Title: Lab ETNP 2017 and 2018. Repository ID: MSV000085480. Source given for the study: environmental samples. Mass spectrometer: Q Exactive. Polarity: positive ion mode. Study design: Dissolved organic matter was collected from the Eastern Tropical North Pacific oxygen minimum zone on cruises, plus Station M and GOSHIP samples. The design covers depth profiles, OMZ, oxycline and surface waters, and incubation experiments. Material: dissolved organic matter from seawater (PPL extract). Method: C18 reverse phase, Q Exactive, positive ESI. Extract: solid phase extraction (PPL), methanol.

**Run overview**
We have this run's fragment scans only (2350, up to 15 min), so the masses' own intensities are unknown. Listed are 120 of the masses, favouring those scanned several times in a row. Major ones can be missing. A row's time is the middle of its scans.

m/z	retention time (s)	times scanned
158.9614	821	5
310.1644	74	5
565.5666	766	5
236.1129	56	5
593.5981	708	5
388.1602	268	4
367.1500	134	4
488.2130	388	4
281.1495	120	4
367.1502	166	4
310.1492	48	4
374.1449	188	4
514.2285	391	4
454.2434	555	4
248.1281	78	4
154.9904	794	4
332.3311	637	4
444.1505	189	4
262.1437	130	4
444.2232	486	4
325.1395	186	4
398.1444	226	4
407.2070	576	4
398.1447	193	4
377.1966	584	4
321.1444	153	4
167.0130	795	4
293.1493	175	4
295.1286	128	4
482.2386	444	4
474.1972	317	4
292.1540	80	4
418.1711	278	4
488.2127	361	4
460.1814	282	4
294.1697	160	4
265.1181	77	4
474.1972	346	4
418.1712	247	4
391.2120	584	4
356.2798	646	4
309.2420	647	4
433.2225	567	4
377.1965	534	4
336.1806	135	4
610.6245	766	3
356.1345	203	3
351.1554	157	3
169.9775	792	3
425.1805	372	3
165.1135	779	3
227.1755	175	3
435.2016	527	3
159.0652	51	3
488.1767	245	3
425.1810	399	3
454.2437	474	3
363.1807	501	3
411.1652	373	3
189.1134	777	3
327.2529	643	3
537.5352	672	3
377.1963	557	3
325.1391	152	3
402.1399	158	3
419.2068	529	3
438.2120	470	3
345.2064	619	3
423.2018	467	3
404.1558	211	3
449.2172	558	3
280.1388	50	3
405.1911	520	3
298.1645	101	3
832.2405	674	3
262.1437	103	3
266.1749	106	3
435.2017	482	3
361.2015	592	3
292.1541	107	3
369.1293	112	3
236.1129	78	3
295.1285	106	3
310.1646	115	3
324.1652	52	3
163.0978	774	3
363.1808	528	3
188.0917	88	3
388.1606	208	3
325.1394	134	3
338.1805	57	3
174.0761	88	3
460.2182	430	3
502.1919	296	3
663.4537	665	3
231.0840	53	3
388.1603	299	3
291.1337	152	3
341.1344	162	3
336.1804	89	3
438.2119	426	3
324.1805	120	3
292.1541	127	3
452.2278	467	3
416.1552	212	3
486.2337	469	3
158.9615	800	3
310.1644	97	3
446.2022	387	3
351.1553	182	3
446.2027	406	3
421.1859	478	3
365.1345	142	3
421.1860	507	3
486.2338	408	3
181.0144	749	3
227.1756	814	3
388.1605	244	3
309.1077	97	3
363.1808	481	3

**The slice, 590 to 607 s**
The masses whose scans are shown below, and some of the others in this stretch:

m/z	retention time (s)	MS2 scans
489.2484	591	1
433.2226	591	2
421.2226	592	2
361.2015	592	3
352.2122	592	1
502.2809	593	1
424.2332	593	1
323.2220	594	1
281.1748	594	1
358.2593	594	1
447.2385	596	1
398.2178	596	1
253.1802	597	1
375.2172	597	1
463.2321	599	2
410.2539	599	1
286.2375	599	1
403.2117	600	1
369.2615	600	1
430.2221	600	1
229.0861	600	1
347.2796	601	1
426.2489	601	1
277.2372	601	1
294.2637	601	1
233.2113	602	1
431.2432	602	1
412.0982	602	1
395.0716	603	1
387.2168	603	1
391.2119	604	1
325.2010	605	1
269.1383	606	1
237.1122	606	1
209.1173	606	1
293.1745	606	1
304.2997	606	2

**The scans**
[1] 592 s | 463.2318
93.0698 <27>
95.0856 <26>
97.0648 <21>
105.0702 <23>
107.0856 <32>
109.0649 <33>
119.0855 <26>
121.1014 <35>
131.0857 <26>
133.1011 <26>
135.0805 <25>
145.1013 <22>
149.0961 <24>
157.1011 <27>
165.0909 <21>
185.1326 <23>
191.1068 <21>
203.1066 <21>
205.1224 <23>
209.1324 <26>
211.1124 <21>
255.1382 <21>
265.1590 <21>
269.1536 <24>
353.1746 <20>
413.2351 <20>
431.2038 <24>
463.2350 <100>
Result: Tentative composition C25H35O8+. This scan alone may not settle the call.
Fragment ions: 93.0698 = C7H9+; 95.0856 = C7H11+; 97.0648 = C6H9O+; 105.0702 = C8H9+; 107.0856 = C8H11+; 109.0649 = C7H9O+; 119.0855 = C9H11+; 121.1014 = C9H13+; 131.0857 = C10H11+; 133.1011 = C10H13+; 135.0805 = C9H11O+; 145.1013 = C11H13+; 149.0961 = C10H13O+; 157.1011 = C12H13+; 165.0909 = C10H13O2+; 185.1326 = C14H17+; 191.1068 = C12H15O2+; 203.1066 = C13H15O2+; 205.1224 = C13H17O2+; 209.1324 = C16H17+; 211.1124 = C15H15O+; 255.1382 = C17H19O2+; 265.1590 = C19H21O+ loss of C6H14O7; 269.1536 = C18H21O2+ loss of C7H14O6; 353.1746 = C22H25O4+; 463.2350 = C25H35O8+ (precursor)

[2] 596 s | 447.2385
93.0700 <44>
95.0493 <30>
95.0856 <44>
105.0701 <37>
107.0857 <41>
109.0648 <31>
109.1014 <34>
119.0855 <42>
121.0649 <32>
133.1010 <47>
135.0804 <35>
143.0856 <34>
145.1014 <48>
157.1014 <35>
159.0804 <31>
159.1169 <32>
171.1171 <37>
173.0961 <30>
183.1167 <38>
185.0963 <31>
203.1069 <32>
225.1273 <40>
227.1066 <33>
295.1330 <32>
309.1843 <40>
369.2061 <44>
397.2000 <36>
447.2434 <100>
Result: Composition C25H35O7+; not identified further.
Fragment ions: 93.0700 = C7H9+; 95.0493 = C6H7O+; 95.0856 = C7H11+; 105.0701 = C8H9+; 107.0857 = C8H11+; 109.0648 = C7H9O+; 109.1014 = C8H13+; 119.0855 = C9H11+; 121.0649 = C8H9O+; 133.1010 = C10H13+; 135.0804 = C9H11O+; 143.0856 = C11H11+; 145.1014 = C11H13+; 157.1014 = C12H13+; 159.0804 = C11H11O+; 159.1169 = C12H15+; 171.1171 = C13H15+; 173.0961 = C12H13O+; 183.1167 = C14H15+; 185.0963 = C13H13O+; 203.1069 = C13H15O2+; 225.1273 = C16H17O+; 227.1066 = C15H15O2+; 309.1843 = C21H25O2+ loss of C4H10O5; 369.2061 = C23H29O4+ loss of C2H6O3; 397.2000 = C24H29O5+

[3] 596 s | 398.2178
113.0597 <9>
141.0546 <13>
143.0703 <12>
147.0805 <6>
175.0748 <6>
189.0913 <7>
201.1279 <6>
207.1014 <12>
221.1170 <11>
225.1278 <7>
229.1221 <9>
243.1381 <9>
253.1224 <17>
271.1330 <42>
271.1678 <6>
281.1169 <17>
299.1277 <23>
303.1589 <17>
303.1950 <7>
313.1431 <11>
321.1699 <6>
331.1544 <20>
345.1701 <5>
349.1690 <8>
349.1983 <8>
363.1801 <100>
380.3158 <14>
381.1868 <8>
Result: Likely formula C20H28O7 ([M+NH4]+, ion C20H32NO7+).
Fragment ions: 113.0597 = C6H9O2+; 141.0546 = C7H9O3+; 143.0703 = C7H11O3+; 147.0805 = C10H11O+; 175.0748 = C11H11O2+; 189.0913 = C12H13O2+; 201.1279 = C14H17O+ loss of C6H15NO6; 207.1014 = C12H15O3+ loss of C8H17NO4; 221.1170 = C13H17O3+ loss of C7H15NO4; 253.1224 = C17H17O2+; 271.1330 = C17H19O3+; 271.1678 = C18H23O2+; 281.1169 = C18H17O3+; 299.1277 = C18H19O4+; 303.1589 = C18H23O4+; 303.1950 = C19H27O3+ loss of CH5NO4; 313.1431 = C19H21O4+; 321.1699 = C18H25O5+ loss of C2H7NO2; 331.1544 = C19H23O5+; 345.1701 = C20H25O5+ loss of 2 H2O + NH3; 363.1801 = C20H27O6+ loss of H2O + NH3

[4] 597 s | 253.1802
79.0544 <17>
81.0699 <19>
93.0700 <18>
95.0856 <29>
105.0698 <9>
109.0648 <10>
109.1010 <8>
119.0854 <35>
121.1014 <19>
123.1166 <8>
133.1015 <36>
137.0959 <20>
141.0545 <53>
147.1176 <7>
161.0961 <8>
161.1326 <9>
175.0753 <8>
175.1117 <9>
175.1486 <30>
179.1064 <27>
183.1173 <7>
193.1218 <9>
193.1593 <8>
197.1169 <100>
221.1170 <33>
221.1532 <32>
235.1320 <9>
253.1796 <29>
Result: Likely formula C15H24O3 ([M+H]+, ion C15H25O3+).
Fragment ions: 79.0544 = C6H7+ loss of C9H18O3; 81.0699 = C6H9+ loss of C9H16O3; 93.0700 = C7H9+ loss of C8H16O3; 95.0856 = C7H11+ loss of C8H14O3; 105.0698 = C8H9+ loss of C7H16O3; 109.0648 = C7H9O+ loss of C8H16O2; 109.1010 = C8H13+ loss of C7H12O3; 119.0854 = C9H11+ loss of C6H14O3; 121.1014 = C9H13+ loss of C6H12O3; 123.1166 = C9H15+ loss of C6H10O3; 133.1015 = C10H13+ loss of C5H12O3; 137.0959 = C9H13O+ loss of C6H12O2; 141.0545 = C7H9O3+ loss of C8H16; 147.1176 = C11H15+ loss of C4H10O3; 161.1326 = C12H17+ loss of C3H8O3; 175.1117 = C12H15O+; 175.1486 = C13H19+ loss of C2H6O3; 179.1064 = C11H15O2+ loss of C4H10O; 183.1173 = C14H15+; 193.1218 = C12H17O2+ loss of C3H8O; 193.1593 = C13H21O+ loss of C2H4O2; 197.1169 = C11H17O3+ loss of C4H8; 221.1532 = C14H21O2+ loss of CH4O; 253.1796 = C15H25O3+ (precursor)

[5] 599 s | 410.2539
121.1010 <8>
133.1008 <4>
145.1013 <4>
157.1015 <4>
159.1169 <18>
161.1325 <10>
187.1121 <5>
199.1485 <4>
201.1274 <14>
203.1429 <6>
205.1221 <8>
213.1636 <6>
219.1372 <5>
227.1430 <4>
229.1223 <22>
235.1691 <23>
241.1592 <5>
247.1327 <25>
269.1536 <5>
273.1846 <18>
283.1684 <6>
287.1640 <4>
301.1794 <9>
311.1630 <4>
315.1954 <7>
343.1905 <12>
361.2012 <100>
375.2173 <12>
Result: Likely formula C22H32O6 ([M+NH4]+, ion C22H36NO6+).
Fragment ions: 121.1010 = C9H13+; 145.1013 = C11H13+; 159.1169 = C12H15+; 161.1325 = C12H17+; 187.1121 = C13H15O+; 199.1485 = C15H19+; 201.1274 = C14H17O+; 203.1429 = C14H19O+; 205.1221 = C13H17O2+; 213.1636 = C16H21+ loss of C6H15NO6; 219.1372 = C14H19O2+ loss of C8H17NO4; 235.1691 = C15H23O2+ loss of C7H13NO4; 247.1327 = C15H19O3+ loss of C7H17NO3; 273.1846 = C18H25O2+ loss of C4H11NO4; 283.1684 = C19H23O2+; 301.1794 = C19H25O3+; 315.1954 = C20H27O3+; 343.1905 = C21H27O4+; 361.2012 = C21H29O5+; 375.2173 = C22H31O5+ loss of H2O + NH3

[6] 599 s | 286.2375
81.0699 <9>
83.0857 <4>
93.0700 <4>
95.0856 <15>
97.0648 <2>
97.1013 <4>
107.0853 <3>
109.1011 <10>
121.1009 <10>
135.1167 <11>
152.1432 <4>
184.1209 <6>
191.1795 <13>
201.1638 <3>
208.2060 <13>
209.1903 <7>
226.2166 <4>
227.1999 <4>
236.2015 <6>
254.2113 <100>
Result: Likely formula C16H31NO3 ([M+H]+, ion C16H32NO3+).
Fragment ions: 81.0699 = C6H9+; 83.0857 = C6H11+; 95.0856 = C7H11+ loss of C9H21NO3; 97.1013 = C7H13+ loss of C9H19NO3; 109.1011 = C8H13+ loss of C8H19NO3; 121.1009 = C9H13+; 135.1167 = C10H15+; 152.1432 = C10H18N+ loss of C6H14O3; 191.1795 = C14H23+; 208.2060 = C14H26N+ loss of C2H6O3; 209.1903 = C14H25O+ loss of C2H7NO2; 236.2015 = C15H26NO+; 254.2113 = C15H28NO2+ loss of CH4O

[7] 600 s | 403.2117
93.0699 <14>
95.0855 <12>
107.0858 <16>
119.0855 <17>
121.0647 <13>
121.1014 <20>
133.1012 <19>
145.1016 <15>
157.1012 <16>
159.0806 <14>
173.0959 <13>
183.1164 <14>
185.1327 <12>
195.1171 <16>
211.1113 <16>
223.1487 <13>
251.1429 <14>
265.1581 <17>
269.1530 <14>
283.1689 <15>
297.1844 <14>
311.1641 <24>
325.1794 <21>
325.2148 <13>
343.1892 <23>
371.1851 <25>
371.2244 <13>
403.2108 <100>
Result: Composition C23H31O6+; not identified further.
Fragment ions: 93.0699 = C7H9+; 95.0855 = C7H11+; 107.0858 = C8H11+; 119.0855 = C9H11+; 121.0647 = C8H9O+; 121.1014 = C9H13+; 133.1012 = C10H13+; 145.1016 = C11H13+; 157.1012 = C12H13+; 159.0806 = C11H11O+; 173.0959 = C12H13O+; 183.1164 = C14H15+; 185.1327 = C14H17+; 195.1171 = C15H15+; 211.1113 = C15H15O+ loss of C8H16O5; 223.1487 = C17H19+ loss of C6H12O6; 251.1429 = C18H19O+ loss of C5H12O5; 265.1581 = C19H21O+ loss of C4H10O5; 269.1530 = C18H21O2+ loss of C5H10O4; 283.1689 = C19H23O2+ loss of C4H8O4; 297.1844 = C20H25O2+ loss of C3H6O4; 311.1641 = C20H23O3+ loss of C3H8O3; 325.1794 = C21H25O3+ loss of C2H6O3; 325.2148 = C22H29O2+ loss of CH2O4; 343.1892 = C21H27O4+ loss of C2H4O2; 371.1851 = C22H27O5+ loss of CH4O; 403.2108 = C23H31O6+ (precursor)

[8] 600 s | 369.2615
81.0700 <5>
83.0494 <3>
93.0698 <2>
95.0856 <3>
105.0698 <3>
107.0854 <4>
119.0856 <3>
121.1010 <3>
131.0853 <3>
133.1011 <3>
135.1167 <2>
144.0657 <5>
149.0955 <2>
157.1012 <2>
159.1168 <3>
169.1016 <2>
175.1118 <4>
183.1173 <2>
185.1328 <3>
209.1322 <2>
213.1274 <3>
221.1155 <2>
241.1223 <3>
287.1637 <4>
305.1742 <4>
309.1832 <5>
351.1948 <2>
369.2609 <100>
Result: Composition C19H38NaO5+; not identified further. This ion alone may not settle the call.
Fragment ions: 81.0700 = C6H9+; 83.0494 = C5H7O+; 93.0698 = C7H9+; 95.0856 = C7H11+; 105.0698 = C8H9+; 107.0854 = C8H11+; 119.0856 = C9H11+; 121.1010 = C9H13+; 131.0853 = C10H11+; 133.1011 = C10H13+; 135.1167 = C10H15+; 149.0955 = C10H13O+; 157.1012 = C12H13+; 159.1168 = C12H15+; 175.1118 = C12H15O+; 185.1328 = C14H17+; 369.2609 = C19H38NaO5+ (precursor)

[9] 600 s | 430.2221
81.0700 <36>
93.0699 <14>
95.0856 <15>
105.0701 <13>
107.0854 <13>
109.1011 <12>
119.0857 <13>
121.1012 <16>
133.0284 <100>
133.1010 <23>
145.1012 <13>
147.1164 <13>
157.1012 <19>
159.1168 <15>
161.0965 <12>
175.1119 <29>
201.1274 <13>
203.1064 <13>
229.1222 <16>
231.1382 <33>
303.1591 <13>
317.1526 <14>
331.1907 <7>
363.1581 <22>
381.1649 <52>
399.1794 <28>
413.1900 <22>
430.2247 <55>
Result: Tentative composition C24H32NO6+.
Fragment ions: 81.0700 = C6H9+; 93.0699 = C7H9+; 95.0856 = C7H11+; 105.0701 = C8H9+; 107.0854 = C8H11+; 109.1011 = C8H13+; 119.0857 = C9H11+; 121.1012 = C9H13+; 133.0284 = C8H5O2+; 133.1010 = C10H13+; 145.1012 = C11H13+; 147.1164 = C11H15+; 157.1012 = C12H13+; 159.1168 = C12H15+; 161.0965 = C11H13O+; 175.1119 = C12H15O+; 201.1274 = C14H17O+; 203.1064 = C13H15O2+; 229.1222 = C15H17O2+; 231.1382 = C15H19O2+ loss of C9H13NO4; 303.1591 = C18H23O4+ loss of C6H9NO2; 317.1526 = C22H21O2+; 331.1907 = C20H27O4+ loss of C4H5NO2; 363.1581 = C23H23O4+; 399.1794 = C23H27O6+ loss of CH5N; 430.2247 = C24H32NO6+ (precursor)

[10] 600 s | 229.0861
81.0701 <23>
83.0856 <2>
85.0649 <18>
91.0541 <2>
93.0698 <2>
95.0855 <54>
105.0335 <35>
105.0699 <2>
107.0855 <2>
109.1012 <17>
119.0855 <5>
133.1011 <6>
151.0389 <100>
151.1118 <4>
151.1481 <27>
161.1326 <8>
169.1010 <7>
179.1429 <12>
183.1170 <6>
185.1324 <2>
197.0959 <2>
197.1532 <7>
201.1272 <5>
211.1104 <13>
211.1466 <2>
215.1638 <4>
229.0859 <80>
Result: Likely formula C14H12O3 ([M+H]+, ion C14H13O3+). Class: Benzene and substituted derivatives.
Fragment ions: 81.0701 = C6H9+ loss of C8H4O3; 105.0335 = C7H5O+ loss of C7H8O2; 151.0389 = C8H7O3+ loss of C6H6; 229.0859 = C14H13O3+ (precursor)

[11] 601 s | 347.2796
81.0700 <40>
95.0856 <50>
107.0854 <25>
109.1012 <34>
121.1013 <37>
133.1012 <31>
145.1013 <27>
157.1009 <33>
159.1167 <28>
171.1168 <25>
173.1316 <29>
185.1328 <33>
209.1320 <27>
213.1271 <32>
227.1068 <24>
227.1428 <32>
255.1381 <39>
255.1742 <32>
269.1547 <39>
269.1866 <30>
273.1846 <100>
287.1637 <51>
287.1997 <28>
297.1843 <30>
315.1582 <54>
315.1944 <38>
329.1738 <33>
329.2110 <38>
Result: Composition C19H39O5+; not identified further. This scan alone may not settle the call. Much of the strong signal is not assigned to this ion.

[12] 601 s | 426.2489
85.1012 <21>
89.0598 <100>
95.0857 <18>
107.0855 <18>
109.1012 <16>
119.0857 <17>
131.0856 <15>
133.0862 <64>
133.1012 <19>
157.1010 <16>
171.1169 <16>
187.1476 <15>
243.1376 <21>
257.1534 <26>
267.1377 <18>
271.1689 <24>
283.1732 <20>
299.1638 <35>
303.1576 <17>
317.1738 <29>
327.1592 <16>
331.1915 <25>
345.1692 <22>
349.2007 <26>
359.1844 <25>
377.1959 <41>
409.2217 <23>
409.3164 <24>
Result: Likely formula C22H32O7 ([M+NH4]+, ion C22H36NO7+).
Fragment ions: 85.1012 = C6H13+; 89.0598 = C4H9O2+; 95.0857 = C7H11+; 107.0855 = C8H11+; 109.1012 = C8H13+; 119.0857 = C9H11+; 131.0856 = C10H11+; 133.0862 = C6H13O3+; 133.1012 = C10H13+; 157.1010 = C12H13+; 171.1169 = C13H15+; 187.1476 = C14H19+; 299.1638 = C19H23O3+; 317.1738 = C19H25O4+; 327.1592 = C20H23O4+; 331.1915 = C20H27O4+; 345.1692 = C20H25O5+; 349.2007 = C20H29O5+ loss of C2H7NO2; 359.1844 = C21H27O5+; 377.1959 = C21H29O6+; 409.2217 = C22H33O7+ loss of NH3

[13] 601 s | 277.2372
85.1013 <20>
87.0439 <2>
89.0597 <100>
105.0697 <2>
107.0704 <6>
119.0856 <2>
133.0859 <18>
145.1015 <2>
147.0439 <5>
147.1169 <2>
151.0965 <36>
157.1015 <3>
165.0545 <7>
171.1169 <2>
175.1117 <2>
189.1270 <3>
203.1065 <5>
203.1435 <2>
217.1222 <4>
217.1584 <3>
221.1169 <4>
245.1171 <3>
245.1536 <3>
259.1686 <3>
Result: [M+H]+ of C15H32O4; best candidate, uncertain: 2-[2-(2-nonoxyethoxy)ethoxy]ethanol, CCCCCCCCCOCCOCCOCCO.
Fragment ions: 85.1013 = C6H13+ loss of C9H20O4; 107.0704 = C4H11O3+ loss of C11H22O; 151.0965 = C6H15O4+ loss of C9H18
Chance of each structure for C15H32O4 [M+H]+: 2-[2-(2-nonoxyethoxy)ethoxy]ethanol, CCCCCCCCCOCCOCCOCCO, p=0.60; not listed, p=0.40

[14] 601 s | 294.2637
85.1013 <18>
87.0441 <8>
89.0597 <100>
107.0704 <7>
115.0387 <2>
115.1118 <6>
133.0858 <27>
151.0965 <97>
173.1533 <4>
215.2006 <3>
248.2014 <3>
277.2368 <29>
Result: Appears at about the same time as scan 13, and the two masses fit one molecule, C15H32O4, as [M+H]+ there and [M+NH4]+ here. That would make the ion C15H36NO4+.
Fragment ions: 85.1013 = C6H13+; 87.0441 = C4H7O2+; 107.0704 = C4H11O3+ loss of C11H25NO; 115.1118 = C7H15O+; 151.0965 = C6H15O4+ loss of C9H21N; 277.2368 = C15H33O4+ loss of NH3
Chance of each structure for C15H32O4 [M+NH4]+: 2-[2-(2-nonoxyethoxy)ethoxy]ethanol, CCCCCCCCCOCCOCCOCCO, p=0.45; 2-[2-[2-(7-methyloctoxy)ethoxy]ethoxy]ethanol, CC(C)CCCCCCOCCOCCOCCO, p=0.04; not listed, p=0.51

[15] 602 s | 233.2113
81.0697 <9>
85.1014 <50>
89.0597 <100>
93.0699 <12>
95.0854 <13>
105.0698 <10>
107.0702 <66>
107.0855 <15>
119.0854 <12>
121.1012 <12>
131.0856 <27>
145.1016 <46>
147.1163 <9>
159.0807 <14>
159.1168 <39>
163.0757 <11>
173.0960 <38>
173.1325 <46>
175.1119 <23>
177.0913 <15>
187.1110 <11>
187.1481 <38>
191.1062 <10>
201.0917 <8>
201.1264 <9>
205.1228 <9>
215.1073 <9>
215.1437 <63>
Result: Likely formula C13H28O3 ([M+H]+, ion C13H29O3+).

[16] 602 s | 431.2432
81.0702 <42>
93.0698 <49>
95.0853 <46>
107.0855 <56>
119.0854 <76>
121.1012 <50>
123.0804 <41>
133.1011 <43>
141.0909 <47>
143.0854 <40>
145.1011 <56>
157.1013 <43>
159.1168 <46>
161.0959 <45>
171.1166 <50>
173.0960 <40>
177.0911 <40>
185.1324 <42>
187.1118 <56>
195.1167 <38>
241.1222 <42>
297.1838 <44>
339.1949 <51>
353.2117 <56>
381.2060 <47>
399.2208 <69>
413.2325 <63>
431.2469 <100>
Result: [M+H]+ of C25H34O6; best candidate, uncertain: COC1(C)OC2C(C)=CCC3C(C(C)C)=CC(=O)OC3(C)CCC(C)=C3OC(=O)C1C32.
Fragment ions: 81.0702 = C6H9+; 93.0698 = C7H9+; 95.0853 = C7H11+; 107.0855 = C8H11+; 119.0854 = C9H11+; 121.1012 = C9H13+; 123.0804 = C8H11O+; 133.1011 = C10H13+; 141.0909 = C8H13O2+; 143.0854 = C11H11+; 145.1011 = C11H13+; 157.1013 = C12H13+; 159.1168 = C12H15+; 161.0959 = C11H13O+; 171.1166 = C13H15+; 173.0960 = C12H13O+; 177.0911 = C11H13O2+; 185.1324 = C14H17+; 187.1118 = C13H15O+; 195.1167 = C15H15+; 241.1222 = C16H17O2+ loss of C9H18O4; 297.1838 = C20H25O2+ loss of C5H10O4; 339.1949 = C22H27O3+ loss of C3H8O3; 353.2117 = C23H29O3+ loss of C2H6O3; 381.2060 = C24H29O4+; 413.2325 = C25H33O5+ loss of H2O; 431.2469 = C25H35O6+ (precursor)
Chance of each structure for C25H34O6 [M+H]+: COC1(C)OC2C(C)=CCC3C(C(C)C)=CC(=O)OC3(C)CCC(C)=C3OC(=O)C1C32, p=0.61; not listed, p=0.39

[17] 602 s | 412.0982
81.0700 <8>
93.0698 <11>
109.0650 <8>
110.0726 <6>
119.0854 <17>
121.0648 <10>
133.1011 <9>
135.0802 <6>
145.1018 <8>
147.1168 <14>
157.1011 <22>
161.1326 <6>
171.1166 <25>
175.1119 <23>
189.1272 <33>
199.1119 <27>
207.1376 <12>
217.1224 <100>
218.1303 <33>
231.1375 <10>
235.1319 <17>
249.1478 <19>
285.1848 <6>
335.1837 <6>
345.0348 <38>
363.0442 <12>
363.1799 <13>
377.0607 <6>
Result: Ranked ion formulas (unconfirmed): C16H18N3O10+ 0.84. Top candidate: [M+H]+ of C16H17N3O10. Assuming C16H18N3O10+: assigned product ions: 377.0607 C16H13N2O9+, 363.0442 C15H11N2O9+, 345.0348 C15H9N2O8+, 217.1224 C14H17O2+, 199.1119 C14H15O+, 189.1272 C13H17O+, 175.1119 C12H15O+, 171.1166 C13H15+, 157.1011 C12H13+, 147.1168 C11H15+, 145.1018 C11H13+, 135.0802 C9H11O+, 133.1011 C10H13+, 121.0648 C8H9O+, 119.0854 C9H11+, 109.0650 C7H9O+, 93.0698 C7H9+, 81.0700 C6H9+. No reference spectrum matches.

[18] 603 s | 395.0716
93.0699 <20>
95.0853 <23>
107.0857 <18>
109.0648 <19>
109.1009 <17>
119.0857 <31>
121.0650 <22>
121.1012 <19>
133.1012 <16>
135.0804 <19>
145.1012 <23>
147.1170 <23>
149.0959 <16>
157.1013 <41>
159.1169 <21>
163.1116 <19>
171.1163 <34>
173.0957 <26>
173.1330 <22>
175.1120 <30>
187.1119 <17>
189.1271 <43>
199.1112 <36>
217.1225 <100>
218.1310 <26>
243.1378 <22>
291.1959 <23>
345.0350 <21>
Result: By mass alone: 173.1330 C13H17+, 171.1163 C13H15+, 159.1169 C12H15+, 157.1013 C12H13+, 147.1170 C11H15+, 145.1012 C11H13+, 133.1012 C10H13+, 121.1012 C9H13+, 121.0650 C8H9O+, 119.0857 C9H11+, 109.1009 C8H13+, 107.0857 C8H11+, 95.0853 C7H11+, 93.0699 C7H9+. Formula: undetermined. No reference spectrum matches.

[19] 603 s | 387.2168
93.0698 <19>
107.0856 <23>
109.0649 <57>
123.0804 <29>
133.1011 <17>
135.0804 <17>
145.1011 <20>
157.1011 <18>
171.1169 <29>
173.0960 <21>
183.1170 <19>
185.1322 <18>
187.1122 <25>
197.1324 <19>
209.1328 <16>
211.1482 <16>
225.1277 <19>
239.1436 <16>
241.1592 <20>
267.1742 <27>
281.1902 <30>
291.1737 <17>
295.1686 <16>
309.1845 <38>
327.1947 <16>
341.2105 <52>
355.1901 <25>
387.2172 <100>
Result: Composition C23H31O5+; not identified further.
Fragment ions: 93.0698 = C7H9+; 107.0856 = C8H11+; 109.0649 = C7H9O+; 123.0804 = C8H11O+; 133.1011 = C10H13+; 135.0804 = C9H11O+; 145.1011 = C11H13+; 157.1011 = C12H13+; 171.1169 = C13H15+; 173.0960 = C12H13O+; 183.1170 = C14H15+; 185.1322 = C14H17+; 187.1122 = C13H15O+; 197.1324 = C15H17+ loss of C8H14O5; 209.1328 = C16H17+ loss of C7H14O5; 211.1482 = C16H19+ loss of C7H12O5; 225.1277 = C16H17O+ loss of C7H14O4; 239.1436 = C17H19O+ loss of C6H12O4; 241.1592 = C17H21O+ loss of C6H10O4; 267.1742 = C19H23O+ loss of C4H8O4; 281.1902 = C20H25O+ loss of C3H6O4; 291.1737 = C21H23O+; 295.1686 = C20H23O2+ loss of C3H8O3; 309.1845 = C21H25O2+ loss of C2H6O3; 327.1947 = C21H27O3+ loss of C2H4O2; 341.2105 = C22H29O3+ loss of CH2O2; 355.1901 = C22H27O4+ loss of CH4O; 387.2172 = C23H31O5+ (precursor)

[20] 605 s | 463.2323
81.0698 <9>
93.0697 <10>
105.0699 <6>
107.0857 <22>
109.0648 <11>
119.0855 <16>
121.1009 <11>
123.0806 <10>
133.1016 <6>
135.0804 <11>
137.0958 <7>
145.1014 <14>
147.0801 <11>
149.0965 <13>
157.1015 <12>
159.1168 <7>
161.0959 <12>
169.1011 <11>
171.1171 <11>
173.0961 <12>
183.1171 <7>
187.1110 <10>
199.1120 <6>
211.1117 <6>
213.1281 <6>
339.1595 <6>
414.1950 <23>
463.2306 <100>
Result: Composition C25H35O8+; not identified further.
Fragment ions: 81.0698 = C6H9+; 93.0697 = C7H9+; 105.0699 = C8H9+; 107.0857 = C8H11+; 109.0648 = C7H9O+; 119.0855 = C9H11+; 121.1009 = C9H13+; 123.0806 = C8H11O+; 133.1016 = C10H13+; 135.0804 = C9H11O+; 137.0958 = C9H13O+; 145.1014 = C11H13+; 147.0801 = C10H11O+; 149.0965 = C10H13O+; 157.1015 = C12H13+; 159.1168 = C12H15+; 161.0959 = C11H13O+; 169.1011 = C13H13+; 171.1171 = C13H15+; 173.0961 = C12H13O+; 183.1171 = C14H15+; 187.1110 = C13H15O+; 199.1120 = C14H15O+; 211.1117 = C15H15O+; 213.1281 = C15H17O+; 463.2306 = C25H35O8+ (precursor)

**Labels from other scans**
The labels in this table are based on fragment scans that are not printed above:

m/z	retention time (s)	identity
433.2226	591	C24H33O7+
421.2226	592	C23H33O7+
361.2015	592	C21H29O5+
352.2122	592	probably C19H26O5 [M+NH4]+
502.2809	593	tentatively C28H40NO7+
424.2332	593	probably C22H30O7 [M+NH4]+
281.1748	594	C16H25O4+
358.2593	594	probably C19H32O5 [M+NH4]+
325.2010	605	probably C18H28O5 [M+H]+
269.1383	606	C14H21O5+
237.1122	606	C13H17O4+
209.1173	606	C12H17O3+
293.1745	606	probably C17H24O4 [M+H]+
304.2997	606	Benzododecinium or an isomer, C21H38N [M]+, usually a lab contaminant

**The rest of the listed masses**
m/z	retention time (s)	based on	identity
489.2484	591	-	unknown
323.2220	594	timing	probably [M+H-H2O]+ of the molecule that gives 358.2593 (C19H32O5)
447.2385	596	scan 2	C25H35O7+
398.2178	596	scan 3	probably C20H28O7 [M+NH4]+
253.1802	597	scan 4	probably C15H24O3 [M+H]+
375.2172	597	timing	probably [M+H-H2O]+ of the molecule that gives 410.2539 (C22H32O6)
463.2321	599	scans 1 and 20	tentatively C25H35O8+
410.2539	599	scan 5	probably C22H32O6 [M+NH4]+
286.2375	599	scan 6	probably C16H31NO3 [M+H]+
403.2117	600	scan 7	C23H31O6+
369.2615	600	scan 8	probably C19H38NaO5+
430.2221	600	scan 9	tentatively C24H32NO6+
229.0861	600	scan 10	probably C14H12O3 [M+H]+
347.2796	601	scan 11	probably C19H39O5+ (the spectrum may be mixed)
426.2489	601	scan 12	probably C22H32O7 [M+NH4]+
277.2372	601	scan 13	tentatively 2-[2-(2-nonoxyethoxy)ethoxy]ethanol, C15H32O4 [M+H]+, usually a lab contaminant
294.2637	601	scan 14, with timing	probably [M+NH4]+ of the molecule that gives 277.2372 (tentatively 2-[2-(2-nonoxyethoxy)ethoxy]ethanol), usually a lab contaminant
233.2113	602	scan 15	probably C13H28O3 [M+H]+
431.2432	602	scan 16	tentatively COC1(C)OC2C(C)=CCC3C(C(C)C)=CC(=O)OC3(C)CCC(C)=C3OC(=O)C1C32, C25H34O6 [M+H]+
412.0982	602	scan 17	unknown
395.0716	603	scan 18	unknown
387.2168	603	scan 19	C23H31O5+
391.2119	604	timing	probably [M+H-H2O]+ of the molecule that gives 426.2489 (C22H32O7)

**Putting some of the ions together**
- At 594 s, 2 masses probably come from one molecule, C19H32O5: 358.2593 [M+NH4]+ and 323.2220 [M+H-H2O]+.
- At 599 s, 2 masses probably come from one molecule, C22H32O6: 410.2539 [M+NH4]+ and 375.2172 [M+H-H2O]+.
- At 601 s, 2 masses probably come from one molecule, C22H32O7: 426.2489 [M+NH4]+ and 391.2119 [M+H-H2O]+.
- At 601 s, 2 masses probably come from one molecule, tentatively 2-[2-(2-nonoxyethoxy)ethoxy]ethanol (C15H32O4), usually a lab contaminant: 277.2372 [M+H]+ and 294.2637 [M+NH4]+.